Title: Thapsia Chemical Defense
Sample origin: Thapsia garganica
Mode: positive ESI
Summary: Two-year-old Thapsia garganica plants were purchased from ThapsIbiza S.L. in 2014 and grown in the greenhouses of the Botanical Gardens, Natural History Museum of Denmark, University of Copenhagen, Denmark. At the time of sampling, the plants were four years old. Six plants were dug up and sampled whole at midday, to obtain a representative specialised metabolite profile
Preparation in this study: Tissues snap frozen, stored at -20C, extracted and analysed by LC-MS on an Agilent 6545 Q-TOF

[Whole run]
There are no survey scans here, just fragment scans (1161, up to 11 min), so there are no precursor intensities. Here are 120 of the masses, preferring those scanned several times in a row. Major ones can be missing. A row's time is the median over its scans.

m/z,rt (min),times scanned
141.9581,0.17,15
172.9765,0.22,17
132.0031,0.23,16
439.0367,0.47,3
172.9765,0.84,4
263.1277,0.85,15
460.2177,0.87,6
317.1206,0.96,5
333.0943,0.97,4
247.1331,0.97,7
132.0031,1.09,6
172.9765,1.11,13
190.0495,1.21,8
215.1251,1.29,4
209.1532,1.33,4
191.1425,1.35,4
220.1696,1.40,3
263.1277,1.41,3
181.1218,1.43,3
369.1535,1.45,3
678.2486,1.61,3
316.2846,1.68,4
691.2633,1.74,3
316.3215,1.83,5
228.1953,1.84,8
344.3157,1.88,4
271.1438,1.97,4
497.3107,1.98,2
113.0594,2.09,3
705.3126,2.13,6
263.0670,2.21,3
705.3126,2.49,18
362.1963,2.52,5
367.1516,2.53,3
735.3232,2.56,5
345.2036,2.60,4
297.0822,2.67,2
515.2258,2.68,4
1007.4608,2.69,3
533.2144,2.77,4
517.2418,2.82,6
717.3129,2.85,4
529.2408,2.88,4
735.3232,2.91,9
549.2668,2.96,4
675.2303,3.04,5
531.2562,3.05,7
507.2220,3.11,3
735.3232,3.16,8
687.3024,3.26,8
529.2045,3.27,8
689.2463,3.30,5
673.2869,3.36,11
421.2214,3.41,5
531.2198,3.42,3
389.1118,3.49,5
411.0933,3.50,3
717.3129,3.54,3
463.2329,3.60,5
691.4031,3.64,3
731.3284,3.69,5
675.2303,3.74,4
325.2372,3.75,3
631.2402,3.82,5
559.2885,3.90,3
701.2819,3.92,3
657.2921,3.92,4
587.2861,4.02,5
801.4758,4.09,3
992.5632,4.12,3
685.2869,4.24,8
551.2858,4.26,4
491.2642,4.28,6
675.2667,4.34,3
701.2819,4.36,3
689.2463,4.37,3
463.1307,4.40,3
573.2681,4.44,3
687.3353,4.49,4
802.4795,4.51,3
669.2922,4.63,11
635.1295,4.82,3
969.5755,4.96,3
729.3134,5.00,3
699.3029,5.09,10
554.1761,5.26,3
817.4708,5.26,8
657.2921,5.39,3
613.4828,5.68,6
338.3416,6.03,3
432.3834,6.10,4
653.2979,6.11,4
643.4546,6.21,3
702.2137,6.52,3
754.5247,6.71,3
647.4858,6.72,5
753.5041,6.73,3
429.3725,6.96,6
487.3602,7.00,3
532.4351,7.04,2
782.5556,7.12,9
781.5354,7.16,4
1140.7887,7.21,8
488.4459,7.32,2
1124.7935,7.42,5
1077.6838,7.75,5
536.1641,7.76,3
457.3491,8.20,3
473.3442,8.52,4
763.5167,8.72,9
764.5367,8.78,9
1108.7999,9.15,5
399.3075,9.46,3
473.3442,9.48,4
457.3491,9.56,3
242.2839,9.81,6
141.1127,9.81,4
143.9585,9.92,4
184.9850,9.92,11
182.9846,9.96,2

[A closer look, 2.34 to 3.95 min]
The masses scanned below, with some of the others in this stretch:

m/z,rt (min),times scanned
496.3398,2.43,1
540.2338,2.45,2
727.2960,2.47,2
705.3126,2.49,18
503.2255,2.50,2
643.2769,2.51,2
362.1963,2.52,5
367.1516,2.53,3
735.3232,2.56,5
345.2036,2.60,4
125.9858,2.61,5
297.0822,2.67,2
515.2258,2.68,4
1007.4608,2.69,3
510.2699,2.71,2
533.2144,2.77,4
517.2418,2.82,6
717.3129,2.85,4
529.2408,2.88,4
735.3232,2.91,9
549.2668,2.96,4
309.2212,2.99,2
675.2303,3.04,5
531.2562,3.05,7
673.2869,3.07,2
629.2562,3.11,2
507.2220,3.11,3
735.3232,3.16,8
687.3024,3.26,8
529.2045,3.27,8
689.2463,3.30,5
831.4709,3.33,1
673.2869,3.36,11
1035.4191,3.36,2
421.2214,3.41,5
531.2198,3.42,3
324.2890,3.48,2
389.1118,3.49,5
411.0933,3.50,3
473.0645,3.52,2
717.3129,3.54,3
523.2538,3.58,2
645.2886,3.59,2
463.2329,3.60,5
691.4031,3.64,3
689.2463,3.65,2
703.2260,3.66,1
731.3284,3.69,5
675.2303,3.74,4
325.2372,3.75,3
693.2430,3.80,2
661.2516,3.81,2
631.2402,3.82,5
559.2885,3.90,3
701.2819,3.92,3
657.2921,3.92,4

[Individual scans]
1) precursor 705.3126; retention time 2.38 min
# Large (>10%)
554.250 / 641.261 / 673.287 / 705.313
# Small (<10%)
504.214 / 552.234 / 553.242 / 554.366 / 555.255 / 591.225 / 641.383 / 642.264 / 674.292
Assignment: Mass differences fit CH4O to 673.287. Tentative formulas, best first: C36H49O14+, score 0.24.

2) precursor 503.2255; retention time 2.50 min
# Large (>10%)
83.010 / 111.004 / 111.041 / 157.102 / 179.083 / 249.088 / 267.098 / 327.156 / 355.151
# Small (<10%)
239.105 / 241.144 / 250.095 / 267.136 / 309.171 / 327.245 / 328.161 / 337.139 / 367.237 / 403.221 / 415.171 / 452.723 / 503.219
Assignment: Best ion formula, uncertain: C25H36NaO9+. Another ion of the same compound would help confirm this.
Peaks: 83.010 = C2H4NaO2+; 111.004 = C3H4NaO3+; 111.041 = C4H8NaO2+; 157.102 = C12H13+; 249.088 = C15H14NaO2+; 267.098 = C15H16NaO3+; 309.171 = C17H25O5+; 327.156 = C18H24NaO4+; 337.139 = C19H22NaO4+; 355.151 = C19H24NaO5+; 503.219 = C25H36NaO9+ (precursor)

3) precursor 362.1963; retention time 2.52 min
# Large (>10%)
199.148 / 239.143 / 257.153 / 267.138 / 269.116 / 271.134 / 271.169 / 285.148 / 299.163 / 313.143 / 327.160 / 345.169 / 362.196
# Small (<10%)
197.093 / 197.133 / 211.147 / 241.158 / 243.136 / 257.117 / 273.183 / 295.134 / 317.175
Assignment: Probably not a sample metabolite as such: calcium adduct ion, CaC16H34O6+.

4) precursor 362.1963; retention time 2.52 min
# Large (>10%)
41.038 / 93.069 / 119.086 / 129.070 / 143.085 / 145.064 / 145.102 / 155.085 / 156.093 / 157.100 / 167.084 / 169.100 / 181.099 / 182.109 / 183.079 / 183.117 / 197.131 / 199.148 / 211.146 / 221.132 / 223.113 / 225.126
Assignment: Probably not a sample metabolite as such: calcium adduct ion, CaC16H34O6+.

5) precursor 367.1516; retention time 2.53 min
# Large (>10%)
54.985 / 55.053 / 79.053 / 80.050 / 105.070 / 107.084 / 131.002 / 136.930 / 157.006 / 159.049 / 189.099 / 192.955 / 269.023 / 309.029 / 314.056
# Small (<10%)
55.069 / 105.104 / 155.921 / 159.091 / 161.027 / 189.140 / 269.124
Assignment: Best ion formula, uncertain: C20H24NaO5+. This scan alone may not settle the call. Much of the strong signal is not assigned to this ion.

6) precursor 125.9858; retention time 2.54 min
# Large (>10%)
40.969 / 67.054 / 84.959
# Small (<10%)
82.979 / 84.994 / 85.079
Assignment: Reads as inorganic or metal-containing ion. This scan alone may not settle the call.

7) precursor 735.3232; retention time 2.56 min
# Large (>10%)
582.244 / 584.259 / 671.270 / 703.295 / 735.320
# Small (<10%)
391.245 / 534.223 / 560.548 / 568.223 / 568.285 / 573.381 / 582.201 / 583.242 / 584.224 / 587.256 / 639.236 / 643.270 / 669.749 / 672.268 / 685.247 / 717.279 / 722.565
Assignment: Mass differences fit CH4O to 703.295. Tentative formulas, best first: C39H51N4O6S2+, score 0.22.

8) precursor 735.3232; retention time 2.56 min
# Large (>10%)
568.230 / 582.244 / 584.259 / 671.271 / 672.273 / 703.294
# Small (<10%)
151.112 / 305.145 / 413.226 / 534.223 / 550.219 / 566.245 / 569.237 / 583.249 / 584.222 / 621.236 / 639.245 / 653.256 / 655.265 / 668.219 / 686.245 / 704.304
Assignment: Mass differences fit CH4O to 703.294. Tentative formulas, best first: C39H51N4O6S2+, score 0.22.

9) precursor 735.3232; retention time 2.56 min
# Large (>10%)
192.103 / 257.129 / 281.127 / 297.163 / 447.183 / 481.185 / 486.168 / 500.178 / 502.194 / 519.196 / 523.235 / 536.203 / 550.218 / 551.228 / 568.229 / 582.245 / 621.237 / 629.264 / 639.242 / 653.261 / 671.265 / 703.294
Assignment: Mass differences fit CH4O to 703.294.

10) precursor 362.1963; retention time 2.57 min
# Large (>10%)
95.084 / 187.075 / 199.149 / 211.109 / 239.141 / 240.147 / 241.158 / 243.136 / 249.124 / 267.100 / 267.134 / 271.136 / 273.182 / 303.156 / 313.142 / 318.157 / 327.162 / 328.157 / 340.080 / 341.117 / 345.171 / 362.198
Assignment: Best ion formula, uncertain: C20H28NO5+.
Peaks: 187.075 = C12H11O2+; 199.149 = C15H19+; 239.141 = C17H19O+; 241.158 = C17H21O+; 243.136 = C16H19O2+; 267.100 = C17H15O3+; 271.136 = C20H17N+•; 273.182 = C18H25O2+ (loss of C2H3NO3); 303.156 = C18H23O4+ (loss of C2H5NO); 313.142 = C19H21O4+; 345.171 = C20H25O5+ (loss of NH3); 362.198 = C20H28NO5+ (precursor)

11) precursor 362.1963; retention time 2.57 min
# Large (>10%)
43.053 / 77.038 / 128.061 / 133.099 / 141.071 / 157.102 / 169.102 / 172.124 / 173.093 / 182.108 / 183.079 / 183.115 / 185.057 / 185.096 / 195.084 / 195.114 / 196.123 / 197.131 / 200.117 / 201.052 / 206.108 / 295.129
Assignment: Best ion formula, uncertain: C20H28NO5+.
Peaks: 43.053 = C3H7+; 77.038 = C6H5+; 128.061 = C10H8+•; 141.071 = C11H9+; 157.102 = C12H13+; 172.124 = C13H16+•; 182.108 = C14H14+•; 183.115 = C14H15+; 185.096 = C13H13O+; 196.123 = C15H16+•; 197.131 = C15H17+

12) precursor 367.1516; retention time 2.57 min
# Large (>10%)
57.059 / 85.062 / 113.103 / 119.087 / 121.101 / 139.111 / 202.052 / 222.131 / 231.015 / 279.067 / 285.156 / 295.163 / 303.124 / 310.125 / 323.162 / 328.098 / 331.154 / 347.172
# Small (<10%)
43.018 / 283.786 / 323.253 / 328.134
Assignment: Best ion formula, uncertain: C20H24NaO5+.

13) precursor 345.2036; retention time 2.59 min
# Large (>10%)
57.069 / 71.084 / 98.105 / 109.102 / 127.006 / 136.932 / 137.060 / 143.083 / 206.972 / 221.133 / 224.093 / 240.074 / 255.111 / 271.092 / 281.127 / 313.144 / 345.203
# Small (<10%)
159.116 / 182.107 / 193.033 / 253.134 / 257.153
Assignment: Best ion formula, uncertain: C19H30NaO4+.

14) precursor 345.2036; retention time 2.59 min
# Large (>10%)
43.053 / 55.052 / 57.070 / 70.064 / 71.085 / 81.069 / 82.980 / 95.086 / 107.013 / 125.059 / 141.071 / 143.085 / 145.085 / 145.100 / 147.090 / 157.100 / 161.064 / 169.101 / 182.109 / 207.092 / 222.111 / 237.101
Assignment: Small ions: 169.101 C13H13+, 157.100 C12H13+, 95.086 C7H11+, 71.085 C5H11+, 57.070 C4H9+, 43.053 C3H7+.

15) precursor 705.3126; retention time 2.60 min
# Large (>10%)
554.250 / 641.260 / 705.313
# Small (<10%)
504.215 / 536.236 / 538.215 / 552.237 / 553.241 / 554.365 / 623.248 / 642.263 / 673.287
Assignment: Mass differences fit CH4O to 673.287. Tentative formulas, best first: C36H49O14+, score 0.21.

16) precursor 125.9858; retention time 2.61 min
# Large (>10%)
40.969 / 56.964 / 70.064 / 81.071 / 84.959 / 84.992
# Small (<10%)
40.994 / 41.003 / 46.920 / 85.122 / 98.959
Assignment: Reads as inorganic or metal-containing ion.

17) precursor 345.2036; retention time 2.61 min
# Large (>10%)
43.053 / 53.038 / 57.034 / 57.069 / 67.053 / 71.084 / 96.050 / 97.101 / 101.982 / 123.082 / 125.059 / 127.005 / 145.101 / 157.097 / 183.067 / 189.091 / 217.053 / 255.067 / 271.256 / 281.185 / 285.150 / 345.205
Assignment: Small ions: 145.101 C11H13+, 97.101 C7H13+, 57.069 C4H9+, 57.034 C3H5O+.

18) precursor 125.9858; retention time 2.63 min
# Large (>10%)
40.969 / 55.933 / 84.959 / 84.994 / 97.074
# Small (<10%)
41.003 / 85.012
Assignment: Reads as inorganic or metal-containing ion.

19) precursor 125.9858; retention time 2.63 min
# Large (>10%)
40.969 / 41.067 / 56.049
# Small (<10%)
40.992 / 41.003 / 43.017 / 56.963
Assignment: Reads as inorganic or metal-containing ion.

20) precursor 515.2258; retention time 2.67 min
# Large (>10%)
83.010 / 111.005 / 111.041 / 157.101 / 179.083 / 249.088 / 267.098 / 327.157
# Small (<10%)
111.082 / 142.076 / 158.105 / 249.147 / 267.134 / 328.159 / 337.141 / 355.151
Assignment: Likely formula C26H36O9 ([M+Na]+, ion C26H36NaO9+). Another ion of the same compound would help confirm this.
Peaks: 83.010 = C2H4NaO2+; 111.005 = C3H4NaO3+; 111.041 = C4H8NaO2+; 157.101 = C12H13+; 249.088 = C15H14NaO2+; 267.098 = C15H16NaO3+; 267.134 = C16H20NaO2+

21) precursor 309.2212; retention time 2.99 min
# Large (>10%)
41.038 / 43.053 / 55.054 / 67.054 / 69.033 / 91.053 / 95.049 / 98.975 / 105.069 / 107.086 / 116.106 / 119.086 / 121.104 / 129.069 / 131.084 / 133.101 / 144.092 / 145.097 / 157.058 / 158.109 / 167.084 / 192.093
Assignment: Best ion formula, uncertain: C22H29O+. This scan alone may not settle the call.
Candidates, with the chance of each: CC(C=CC=C(C)C=CC1C(C)=CC(O)CC1(C)C)=CC=CC=O as [M+H-H2O]+ 0.15; CC(C=CC=C(C)C=CC=CC1=C(C)C=CCC1(C)C)=CC=O as [M+H]+ 0.09; 2,6,11,15-tetramethyloctadeca-2,4,6,8,10,12,14,16-octaenal, CC=CC(C)=CC=CC(C)=CC=CC=C(C)C=CC=C(C)C=O as [M+H]+ 0.03; not listed 0.73
Peaks: 41.038 = C3H5+; 43.053 = C3H7+; 55.054 = C4H7+; 67.054 = C5H7+; 69.033 = C4H5O+; 95.049 = C6H7O+; 105.069 = C8H9+; 107.086 = C8H11+; 119.086 = C9H11+; 129.069 = C10H9+; 133.101 = C10H13+; 144.092 = C11H12+•; 158.109 = C12H14+•; 192.093 = C15H12+•

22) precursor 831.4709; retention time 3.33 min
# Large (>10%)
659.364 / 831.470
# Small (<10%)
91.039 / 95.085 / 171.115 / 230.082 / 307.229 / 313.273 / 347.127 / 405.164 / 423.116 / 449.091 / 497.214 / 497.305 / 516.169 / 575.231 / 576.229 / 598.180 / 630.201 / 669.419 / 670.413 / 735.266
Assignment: Mass differences fit C6H10O5 to 669.419. Small ions: 95.085 C7H11+, 91.039 C3H7O3+.

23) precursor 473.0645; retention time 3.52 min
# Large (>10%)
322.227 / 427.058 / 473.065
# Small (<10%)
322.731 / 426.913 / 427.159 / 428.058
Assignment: Mass differences fit CH2O2 to 427.058. Tentative formulas, best first: C21H17N2O9S+, score 0.50.

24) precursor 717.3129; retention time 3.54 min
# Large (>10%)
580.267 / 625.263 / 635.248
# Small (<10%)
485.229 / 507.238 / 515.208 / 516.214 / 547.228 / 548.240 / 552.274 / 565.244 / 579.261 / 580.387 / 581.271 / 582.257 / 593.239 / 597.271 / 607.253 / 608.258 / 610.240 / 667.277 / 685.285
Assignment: Best ion formula, uncertain: C38H45N4O10+. This scan alone may not settle the call.
Candidates for C38H44N4O10 [M+H]+, with the chance of each: COC(=O)CCc1c(CC(=O)OC)c2cc3nc(cc4nc(cc5[nH]c(cc1[nH]2)c(CCC(=O)OC)c5CC(=O)OC)C(C)(O)C4(C)O)C(C)=C3C 0.15; COC(=O)CCc1c(CC(=O)OC)c2cc3nc(cc4[nH]c(cc5nc(cc1[nH]2)C(O)(CCC(=O)OC)C5(O)CC(=O)OC)c(C)c4C)C(C)=C3C 0.06; not listed 0.79
Peaks: 625.263 = C35H37N4O7+ (loss of C3H8O3); 635.248 = C36H35N4O7+; 667.277 = C37H39N4O8+

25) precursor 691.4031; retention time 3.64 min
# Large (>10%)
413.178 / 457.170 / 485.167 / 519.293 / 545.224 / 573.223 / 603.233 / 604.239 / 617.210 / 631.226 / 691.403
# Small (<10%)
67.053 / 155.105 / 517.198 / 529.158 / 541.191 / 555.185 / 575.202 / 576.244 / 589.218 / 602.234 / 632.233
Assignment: No confident match or formula.

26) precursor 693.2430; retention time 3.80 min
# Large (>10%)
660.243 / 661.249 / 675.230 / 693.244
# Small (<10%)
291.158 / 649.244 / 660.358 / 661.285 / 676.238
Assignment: Mass differences fit H2O to 675.230. Tentative formulas, best first: C33H41O16+, score 0.58; C39H37N2O10+, score 0.09. The first would be C33H40O16 as [M+H]+.

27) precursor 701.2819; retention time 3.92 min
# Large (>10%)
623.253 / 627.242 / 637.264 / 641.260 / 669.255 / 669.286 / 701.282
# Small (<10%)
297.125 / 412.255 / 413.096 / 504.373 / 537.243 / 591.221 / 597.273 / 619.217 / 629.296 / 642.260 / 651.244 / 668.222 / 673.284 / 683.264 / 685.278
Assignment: Mass differences fit CO to 673.284, CH4O to 669.255, C2H4O2 to 641.260, CH2O2 + H2O to 637.264. Tentative formulas, best first: C35H40F3N4O8+, score 0.81. The first would be C35H39F3N4O8 as [M+H]+. Under C35H40F3N4O8+: assigned product ions: 683.264 C35H38F3N4O7+, 673.284 C34H40F3N4O7+, 669.255 C34H36F3N4O7+, 651.244 C34H34F3N4O6+, 642.260 C33H38F2N3O8+, 629.296 C33H40F3N4O5+, 619.217 C33H30F3N4O5+.

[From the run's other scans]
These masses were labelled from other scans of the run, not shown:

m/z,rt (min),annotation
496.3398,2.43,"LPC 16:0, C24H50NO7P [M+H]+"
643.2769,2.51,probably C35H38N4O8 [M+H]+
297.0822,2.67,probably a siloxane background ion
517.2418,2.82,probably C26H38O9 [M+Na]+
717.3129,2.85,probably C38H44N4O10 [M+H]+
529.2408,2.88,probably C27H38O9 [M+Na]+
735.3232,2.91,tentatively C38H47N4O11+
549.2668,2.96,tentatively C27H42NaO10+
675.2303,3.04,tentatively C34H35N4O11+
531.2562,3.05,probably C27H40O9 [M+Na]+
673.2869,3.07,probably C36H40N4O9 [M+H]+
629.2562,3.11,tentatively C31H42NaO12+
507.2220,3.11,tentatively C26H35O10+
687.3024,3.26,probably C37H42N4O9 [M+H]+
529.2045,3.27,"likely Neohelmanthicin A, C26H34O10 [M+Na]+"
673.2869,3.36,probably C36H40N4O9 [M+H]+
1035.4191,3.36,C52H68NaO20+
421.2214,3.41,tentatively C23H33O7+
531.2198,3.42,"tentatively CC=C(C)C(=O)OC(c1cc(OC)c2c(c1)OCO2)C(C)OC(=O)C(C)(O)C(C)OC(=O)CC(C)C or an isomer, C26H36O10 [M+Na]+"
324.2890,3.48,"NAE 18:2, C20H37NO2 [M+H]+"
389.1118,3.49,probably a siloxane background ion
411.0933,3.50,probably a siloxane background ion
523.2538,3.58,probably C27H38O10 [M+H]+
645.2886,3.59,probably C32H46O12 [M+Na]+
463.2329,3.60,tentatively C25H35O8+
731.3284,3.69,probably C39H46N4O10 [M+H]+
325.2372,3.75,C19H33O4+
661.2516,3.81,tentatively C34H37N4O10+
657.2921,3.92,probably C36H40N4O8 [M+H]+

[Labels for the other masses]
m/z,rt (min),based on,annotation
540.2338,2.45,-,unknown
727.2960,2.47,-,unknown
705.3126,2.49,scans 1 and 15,unknown
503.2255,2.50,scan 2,tentatively C25H36NaO9+
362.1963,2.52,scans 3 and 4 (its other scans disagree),probably a calcium adduct ion
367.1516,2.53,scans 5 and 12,tentatively C20H24NaO5+ (the spectrum may be mixed)
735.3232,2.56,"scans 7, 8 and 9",unknown
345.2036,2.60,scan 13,tentatively C19H30NaO4+
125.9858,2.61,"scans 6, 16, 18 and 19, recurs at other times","probably an inorganic or metal-containing ion (perhaps background, or a peak's tail)"
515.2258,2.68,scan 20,probably C26H36O9 [M+Na]+
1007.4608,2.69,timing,probably [2M+Na]+ of the molecule that gives 515.2258 (C26H36O9)
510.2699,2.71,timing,probably [M+NH4]+ of the molecule that gives 515.2258 (C26H36O9)
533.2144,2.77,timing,probably [M+K]+ of the molecule that gives 517.2418 (C26H38O9)
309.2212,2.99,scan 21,tentatively C22H29O+
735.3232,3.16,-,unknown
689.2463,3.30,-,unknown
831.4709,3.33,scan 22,unknown
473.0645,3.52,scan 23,unknown
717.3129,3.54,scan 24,tentatively C38H45N4O10+
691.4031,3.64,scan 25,unknown
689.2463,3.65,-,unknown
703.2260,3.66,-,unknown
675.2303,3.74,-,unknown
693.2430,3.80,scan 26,unknown
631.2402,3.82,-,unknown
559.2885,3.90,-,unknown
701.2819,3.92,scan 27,unknown

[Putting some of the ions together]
- At 2.68 min, 3 masses probably come from one molecule, C26H36O9: 515.2258 [M+Na]+, 510.2699 [M+NH4]+ and 1007.4608 [2M+Na]+.
- At 2.82 min, 2 masses probably come from one molecule, C26H38O9: 517.2418 [M+Na]+ and 533.2144 [M+K]+.